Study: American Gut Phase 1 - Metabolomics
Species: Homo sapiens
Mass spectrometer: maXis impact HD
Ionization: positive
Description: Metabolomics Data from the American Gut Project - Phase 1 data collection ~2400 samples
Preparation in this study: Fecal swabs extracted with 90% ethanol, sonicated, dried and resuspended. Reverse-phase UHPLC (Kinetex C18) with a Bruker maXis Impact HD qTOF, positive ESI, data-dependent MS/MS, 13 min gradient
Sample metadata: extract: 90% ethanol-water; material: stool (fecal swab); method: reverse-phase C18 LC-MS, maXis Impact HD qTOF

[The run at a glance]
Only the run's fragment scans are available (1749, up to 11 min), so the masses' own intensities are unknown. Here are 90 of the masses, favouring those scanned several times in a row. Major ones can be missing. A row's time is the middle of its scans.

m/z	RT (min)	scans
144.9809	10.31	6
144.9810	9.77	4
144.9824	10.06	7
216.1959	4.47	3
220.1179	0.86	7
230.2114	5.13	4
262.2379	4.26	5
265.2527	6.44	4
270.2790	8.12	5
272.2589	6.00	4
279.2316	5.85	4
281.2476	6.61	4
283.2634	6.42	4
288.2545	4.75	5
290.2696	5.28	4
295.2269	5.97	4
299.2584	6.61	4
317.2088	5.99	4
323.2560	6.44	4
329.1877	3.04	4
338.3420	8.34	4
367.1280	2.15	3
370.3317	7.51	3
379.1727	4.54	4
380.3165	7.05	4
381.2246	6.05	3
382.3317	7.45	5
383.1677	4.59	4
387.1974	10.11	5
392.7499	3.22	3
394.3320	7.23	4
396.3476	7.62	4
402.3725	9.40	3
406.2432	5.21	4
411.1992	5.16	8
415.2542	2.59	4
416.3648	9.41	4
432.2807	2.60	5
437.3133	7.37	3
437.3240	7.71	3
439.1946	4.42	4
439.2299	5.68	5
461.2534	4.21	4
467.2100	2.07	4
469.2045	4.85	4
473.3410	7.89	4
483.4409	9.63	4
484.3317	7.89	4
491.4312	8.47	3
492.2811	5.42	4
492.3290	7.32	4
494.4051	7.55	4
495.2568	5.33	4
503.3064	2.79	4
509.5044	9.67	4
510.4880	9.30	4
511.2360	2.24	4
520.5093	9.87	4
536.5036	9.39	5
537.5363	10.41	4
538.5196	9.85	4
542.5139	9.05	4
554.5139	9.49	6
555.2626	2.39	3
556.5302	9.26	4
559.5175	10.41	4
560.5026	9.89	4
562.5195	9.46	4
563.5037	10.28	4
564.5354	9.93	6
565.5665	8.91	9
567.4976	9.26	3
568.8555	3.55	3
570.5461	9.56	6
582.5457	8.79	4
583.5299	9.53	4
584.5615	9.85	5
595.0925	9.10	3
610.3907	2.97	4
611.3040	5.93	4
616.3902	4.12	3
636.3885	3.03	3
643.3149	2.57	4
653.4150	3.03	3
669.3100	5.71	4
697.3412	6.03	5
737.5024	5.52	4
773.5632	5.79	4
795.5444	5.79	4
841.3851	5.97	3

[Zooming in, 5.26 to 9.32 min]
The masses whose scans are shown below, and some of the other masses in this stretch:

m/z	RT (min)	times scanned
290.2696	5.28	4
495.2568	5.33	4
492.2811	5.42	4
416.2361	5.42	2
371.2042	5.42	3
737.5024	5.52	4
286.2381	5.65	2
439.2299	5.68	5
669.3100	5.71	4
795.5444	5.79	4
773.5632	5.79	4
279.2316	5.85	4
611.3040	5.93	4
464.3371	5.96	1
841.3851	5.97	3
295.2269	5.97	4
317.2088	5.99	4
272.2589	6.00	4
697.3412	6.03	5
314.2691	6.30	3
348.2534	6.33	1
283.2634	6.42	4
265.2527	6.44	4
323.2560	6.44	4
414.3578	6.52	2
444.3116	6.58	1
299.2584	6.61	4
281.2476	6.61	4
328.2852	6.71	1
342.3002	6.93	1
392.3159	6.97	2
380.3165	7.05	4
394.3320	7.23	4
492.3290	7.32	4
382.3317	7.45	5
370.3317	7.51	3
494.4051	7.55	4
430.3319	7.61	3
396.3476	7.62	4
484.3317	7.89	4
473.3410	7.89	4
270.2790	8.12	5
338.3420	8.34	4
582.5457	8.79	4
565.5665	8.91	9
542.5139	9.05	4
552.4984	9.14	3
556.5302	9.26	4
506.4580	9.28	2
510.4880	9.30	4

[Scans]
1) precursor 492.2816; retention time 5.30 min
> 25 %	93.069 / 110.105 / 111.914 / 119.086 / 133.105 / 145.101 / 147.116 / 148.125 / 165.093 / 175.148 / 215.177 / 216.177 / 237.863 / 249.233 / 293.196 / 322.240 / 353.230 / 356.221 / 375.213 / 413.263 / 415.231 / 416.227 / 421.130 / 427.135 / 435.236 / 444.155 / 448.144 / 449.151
The ion is C23H42NO10+. This scan alone may not settle the call.

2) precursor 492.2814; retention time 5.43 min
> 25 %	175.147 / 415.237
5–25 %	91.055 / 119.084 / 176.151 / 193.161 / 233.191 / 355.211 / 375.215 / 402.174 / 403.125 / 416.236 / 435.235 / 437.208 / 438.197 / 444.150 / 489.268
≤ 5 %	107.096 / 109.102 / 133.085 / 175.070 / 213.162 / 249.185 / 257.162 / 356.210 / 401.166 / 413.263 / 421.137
C23H42NO10+; most likely C23H38O10 as [M+NH4]+. No structure assigned. This scan alone may not settle the call.
Peak assignments: m/z 355.211 C19H31O6+; m/z 249.185 C16H25O2+; m/z 175.147 C13H19+; m/z 133.085 C6H13O3+; m/z 109.102 C8H13+; m/z 91.055 C7H7+

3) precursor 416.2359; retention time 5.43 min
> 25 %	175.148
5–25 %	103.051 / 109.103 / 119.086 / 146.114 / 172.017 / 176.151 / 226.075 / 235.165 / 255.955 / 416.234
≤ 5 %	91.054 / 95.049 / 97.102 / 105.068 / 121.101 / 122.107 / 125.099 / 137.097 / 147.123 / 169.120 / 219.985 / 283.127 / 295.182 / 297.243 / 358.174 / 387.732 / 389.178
Ion formula probably C23H34N3O2S+. This scan alone may not settle the call.
Possible structures for C23H33N3O2S [M+H]+ (probability): Cc1cc(C(C)(C)C)cc(C)c1CN1CCN(c2ccc(S(N)(=O)=O)cc2)CC1, p=0.10; none of these, p=0.90
Peak assignments: m/z 416.234 C23H34N3O2S+ precursor; m/z 175.148 C13H19+; m/z 172.017 C5H6N3O2S+; m/z 121.101 C9H13+; m/z 119.086 C9H11+; m/z 103.051 C3H7N2O2+; m/z 95.049 C6H7O+

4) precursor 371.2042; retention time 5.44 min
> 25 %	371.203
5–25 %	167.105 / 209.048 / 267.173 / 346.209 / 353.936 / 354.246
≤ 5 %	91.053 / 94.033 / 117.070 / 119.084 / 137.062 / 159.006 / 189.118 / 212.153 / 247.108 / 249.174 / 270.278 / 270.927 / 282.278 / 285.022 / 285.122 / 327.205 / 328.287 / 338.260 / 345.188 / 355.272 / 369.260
Ion formula probably C17H32NaO7+. This ion alone may not settle the call.

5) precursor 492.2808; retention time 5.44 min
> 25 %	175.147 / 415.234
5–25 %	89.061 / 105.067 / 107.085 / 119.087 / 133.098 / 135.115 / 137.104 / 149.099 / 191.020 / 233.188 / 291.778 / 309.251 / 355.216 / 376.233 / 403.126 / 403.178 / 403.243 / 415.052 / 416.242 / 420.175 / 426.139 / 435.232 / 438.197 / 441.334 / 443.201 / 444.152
The ion is C23H42NO10+. This scan alone may not settle the call.

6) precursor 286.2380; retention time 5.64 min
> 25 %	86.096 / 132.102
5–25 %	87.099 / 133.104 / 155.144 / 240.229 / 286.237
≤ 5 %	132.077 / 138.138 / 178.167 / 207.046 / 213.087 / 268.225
The ion is C16H32NO3+. Class: Carboxylic acids and derivatives.
Peak assignments: m/z 286.237 C16H32NO3+ precursor; m/z 155.144 C10H19O+; m/z 132.102 C6H14NO2+; m/z 86.096 C5H12N+

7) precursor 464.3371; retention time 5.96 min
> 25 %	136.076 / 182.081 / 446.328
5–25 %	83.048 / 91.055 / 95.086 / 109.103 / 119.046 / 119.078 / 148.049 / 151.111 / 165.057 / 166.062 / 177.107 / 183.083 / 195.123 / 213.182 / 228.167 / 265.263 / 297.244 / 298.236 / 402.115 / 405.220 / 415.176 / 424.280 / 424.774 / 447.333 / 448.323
C27H46NO5+; most likely C27H45NO5 as [M+H]+. No structure assigned. Class: Carboxylic acids and derivatives.
Possible structures for C27H45NO5 [M+H]+ (probability): CCCCCCCCCCCCCCCC(O)CC(=O)NC(Cc1ccc(O)cc1)C(=O)O (in silico), p=0.11; CCCCCCCC(O)CCCCCCCCCC(=O)NC(Cc1ccc(O)cc1)C(=O)O (in silico), p=0.07; none of these, p=0.82
Peak assignments: m/z 446.328 C27H44NO4+ (loss of H2O); m/z 297.244 C21H31N+•; m/z 195.123 C8H19O5+; m/z 182.081 C9H12NO3+; m/z 166.062 C9H10O3+•; m/z 165.057 C12H7N+•; m/z 151.111 C10H15O+; m/z 136.076 C8H10NO+; m/z 95.086 C7H11+; m/z 91.055 C7H7+

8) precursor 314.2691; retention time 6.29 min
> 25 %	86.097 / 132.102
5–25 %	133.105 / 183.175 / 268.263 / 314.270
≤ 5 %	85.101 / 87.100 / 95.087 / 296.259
C18H36NO3+; most likely C18H35NO3 as [M+H]+. No structure assigned. Class: Carboxylic acids and derivatives.
Peak assignments: m/z 314.270 C18H36NO3+ precursor; m/z 268.263 C17H34NO+ (loss of CH2O2); m/z 183.175 C12H23O+; m/z 132.102 C6H14NO2+; m/z 86.097 C5H12N+

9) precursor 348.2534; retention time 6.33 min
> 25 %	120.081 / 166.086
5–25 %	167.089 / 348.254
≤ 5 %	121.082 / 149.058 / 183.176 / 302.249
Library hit: N-Dodecanoylphenylalanine; C21H33NO3; [M+H]+; CCCCCCCCCCCC(=O)NC(Cc1ccccc1)C(=O)O. Branching and double-bond position are not determined by this spectrum.
Peak assignments: m/z 348.254 C21H34NO3+ precursor; m/z 302.249 C20H32NO+ (loss of CH2O2); m/z 166.086 C9H12NO2+; m/z 120.081 C8H10N+

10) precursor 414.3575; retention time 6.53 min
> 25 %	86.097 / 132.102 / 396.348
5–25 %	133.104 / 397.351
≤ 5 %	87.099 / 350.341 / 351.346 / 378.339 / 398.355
The ion is C24H48NO4+. Class: Carboxylic acids and derivatives.
Peak assignments: m/z 396.348 C24H46NO3+ (loss of H2O); m/z 350.341 C23H44NO+ (loss of CH2O2 + H2O); m/z 132.102 C6H14NO2+; m/z 86.097 C5H12N+

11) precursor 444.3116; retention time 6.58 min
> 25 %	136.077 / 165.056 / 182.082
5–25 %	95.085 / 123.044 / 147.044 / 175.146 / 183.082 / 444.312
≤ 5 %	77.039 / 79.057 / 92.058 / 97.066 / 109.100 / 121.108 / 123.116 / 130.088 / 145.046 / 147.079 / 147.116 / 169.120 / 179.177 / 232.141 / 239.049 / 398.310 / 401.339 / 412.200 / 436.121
A weak lead: FA 18:2 amide of tyrosine, C27H41NO4, [M+H]+. This scan alone may not settle the call.
Peak assignments: m/z 444.312 C27H42NO4+ precursor; m/z 182.082 C9H12NO3+; m/z 147.116 C11H15+; m/z 147.044 C9H7O2+; m/z 136.077 C8H10NO+; m/z 123.044 C7H7O2+; m/z 95.085 C7H11+

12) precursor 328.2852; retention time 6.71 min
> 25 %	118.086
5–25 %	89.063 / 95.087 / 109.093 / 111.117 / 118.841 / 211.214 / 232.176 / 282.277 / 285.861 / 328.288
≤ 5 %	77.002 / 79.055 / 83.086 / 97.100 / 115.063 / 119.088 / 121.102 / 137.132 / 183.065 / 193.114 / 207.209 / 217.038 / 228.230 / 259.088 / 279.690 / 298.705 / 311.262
[M+H]+ of C19H37NO3; a weak lead is Val-C14:0, CCCCCCCCCCCCCC(=O)NC(C(=O)O)C(C)C or something close to it. Class: Carboxylic acids and derivatives.
Peak assignments: m/z 328.288 C19H38NO3+ precursor; m/z 118.086 C5H12NO2+; m/z 111.117 C8H15+; m/z 83.086 C6H11+

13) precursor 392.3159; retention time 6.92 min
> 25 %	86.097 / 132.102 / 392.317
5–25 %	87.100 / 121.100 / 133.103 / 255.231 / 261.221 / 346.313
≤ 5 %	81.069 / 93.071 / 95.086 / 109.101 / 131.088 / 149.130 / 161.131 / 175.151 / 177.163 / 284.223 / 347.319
C24H42NO3+; most likely C24H41NO3 as [M+H]+. No structure assigned. Class: Carboxylic acids and derivatives.
Peak assignments: m/z 392.317 C24H42NO3+ precursor; m/z 261.221 C18H29O+; m/z 132.102 C6H14NO2+; m/z 86.097 C5H12N+

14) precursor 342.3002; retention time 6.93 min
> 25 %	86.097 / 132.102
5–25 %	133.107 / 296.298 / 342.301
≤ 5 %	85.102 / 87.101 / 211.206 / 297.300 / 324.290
C20H40NO3+; most likely C20H39NO3 as [M+H]+. No structure assigned. Class: Carboxylic acids and derivatives.
Peak assignments: m/z 342.301 C20H40NO3+ precursor; m/z 324.290 C20H38NO2+ (loss of H2O); m/z 132.102 C6H14NO2+; m/z 86.097 C5H12N+

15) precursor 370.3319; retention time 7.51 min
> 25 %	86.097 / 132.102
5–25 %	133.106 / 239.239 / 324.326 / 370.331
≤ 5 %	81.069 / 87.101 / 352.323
[M+H]+, C22H43NO3, CCCCCCCCCCCCCCCC(=O)NC(CC(C)C)C(=O)O, Leu-C16:0 [level 2] Branching and double-bond position are not determined by this spectrum.
Peak assignments: m/z 370.331 C22H44NO3+ precursor; m/z 324.326 C21H42NO+ (loss of CH2O2); m/z 132.102 C6H14NO2+; m/z 86.097 C5H12N+

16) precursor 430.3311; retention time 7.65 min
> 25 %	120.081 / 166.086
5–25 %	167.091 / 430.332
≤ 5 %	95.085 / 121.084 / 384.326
C27H44NO3+; most likely C27H43NO3 as [M+H]+. No structure assigned. Class: Carboxylic acids and derivatives.
Peak assignments: m/z 430.332 C27H44NO3+ precursor; m/z 384.326 C26H42NO+ (loss of CH2O2); m/z 166.086 C9H12NO2+; m/z 120.081 C8H10N+

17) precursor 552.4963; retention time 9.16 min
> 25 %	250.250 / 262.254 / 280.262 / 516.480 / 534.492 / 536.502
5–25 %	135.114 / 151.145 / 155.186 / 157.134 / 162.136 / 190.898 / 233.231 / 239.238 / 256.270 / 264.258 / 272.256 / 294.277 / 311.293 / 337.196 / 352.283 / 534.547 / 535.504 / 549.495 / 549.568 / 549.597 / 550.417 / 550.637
Low-mass fragments fit 157.134 C8H17N2O+. No formula scored well. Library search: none.

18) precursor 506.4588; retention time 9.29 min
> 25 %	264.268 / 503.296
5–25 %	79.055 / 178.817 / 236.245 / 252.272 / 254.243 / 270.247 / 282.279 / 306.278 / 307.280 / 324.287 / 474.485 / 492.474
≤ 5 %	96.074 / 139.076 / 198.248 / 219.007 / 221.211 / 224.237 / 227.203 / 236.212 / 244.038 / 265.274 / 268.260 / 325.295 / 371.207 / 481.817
Lipid: Cer 18:1;O2/14:2 (C32H59NO3, [M+H]+).
Peak assignments: m/z 306.278 C20H36NO+; m/z 282.279 C18H36NO+; m/z 224.237 C15H30N+; m/z 139.076 C8H11O2+

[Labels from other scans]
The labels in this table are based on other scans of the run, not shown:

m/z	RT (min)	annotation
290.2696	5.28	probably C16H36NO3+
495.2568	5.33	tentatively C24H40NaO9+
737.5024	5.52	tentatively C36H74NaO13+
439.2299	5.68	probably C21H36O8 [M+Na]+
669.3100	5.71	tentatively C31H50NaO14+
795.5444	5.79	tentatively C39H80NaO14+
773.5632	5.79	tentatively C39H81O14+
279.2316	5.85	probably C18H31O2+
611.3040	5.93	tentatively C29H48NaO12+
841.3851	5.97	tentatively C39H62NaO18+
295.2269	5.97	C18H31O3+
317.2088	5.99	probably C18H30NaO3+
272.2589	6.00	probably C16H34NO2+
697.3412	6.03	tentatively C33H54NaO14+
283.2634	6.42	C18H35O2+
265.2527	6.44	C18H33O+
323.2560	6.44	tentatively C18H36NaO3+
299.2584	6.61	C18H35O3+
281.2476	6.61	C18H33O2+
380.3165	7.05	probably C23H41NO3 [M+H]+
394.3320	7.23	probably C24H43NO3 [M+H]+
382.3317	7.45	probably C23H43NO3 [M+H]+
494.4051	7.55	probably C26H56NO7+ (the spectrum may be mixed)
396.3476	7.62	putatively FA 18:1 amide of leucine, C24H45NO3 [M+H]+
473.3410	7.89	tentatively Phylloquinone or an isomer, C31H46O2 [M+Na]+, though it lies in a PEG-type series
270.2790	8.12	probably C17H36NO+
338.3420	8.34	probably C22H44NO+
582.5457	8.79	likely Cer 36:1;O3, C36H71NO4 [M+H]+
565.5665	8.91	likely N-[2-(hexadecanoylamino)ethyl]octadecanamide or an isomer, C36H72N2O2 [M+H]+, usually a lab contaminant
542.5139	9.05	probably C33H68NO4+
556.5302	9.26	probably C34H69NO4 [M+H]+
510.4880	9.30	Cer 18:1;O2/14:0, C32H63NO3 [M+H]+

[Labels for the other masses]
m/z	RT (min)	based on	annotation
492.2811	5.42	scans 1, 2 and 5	probably C23H38O10 [M+NH4]+
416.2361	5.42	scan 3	tentatively C23H34N3O2S+
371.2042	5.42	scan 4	tentatively C17H32NaO7+
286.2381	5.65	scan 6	C16H32NO3+
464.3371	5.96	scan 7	probably C27H45NO5 [M+H]+
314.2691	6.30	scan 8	probably C18H35NO3 [M+H]+
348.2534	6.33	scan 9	putatively N-Dodecanoylphenylalanine or an isomer, C21H33NO3 [M+H]+
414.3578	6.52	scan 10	C24H48NO4+
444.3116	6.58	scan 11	tentatively FA 18:2 amide of tyrosine, C27H41NO4 [M+H]+
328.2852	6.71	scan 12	tentatively Val-C14:0 or an isomer, C19H37NO3 [M+H]+
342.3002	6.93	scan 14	probably C20H39NO3 [M+H]+
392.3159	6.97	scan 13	probably C24H41NO3 [M+H]+
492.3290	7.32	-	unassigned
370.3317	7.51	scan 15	putatively Leu-C16:0 or an isomer, C22H43NO3 [M+H]+
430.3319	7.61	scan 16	probably C27H43NO3 [M+H]+
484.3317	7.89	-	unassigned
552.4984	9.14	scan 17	unassigned
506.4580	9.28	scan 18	Cer 18:1;O2/14:2, C32H59NO3 [M+H]+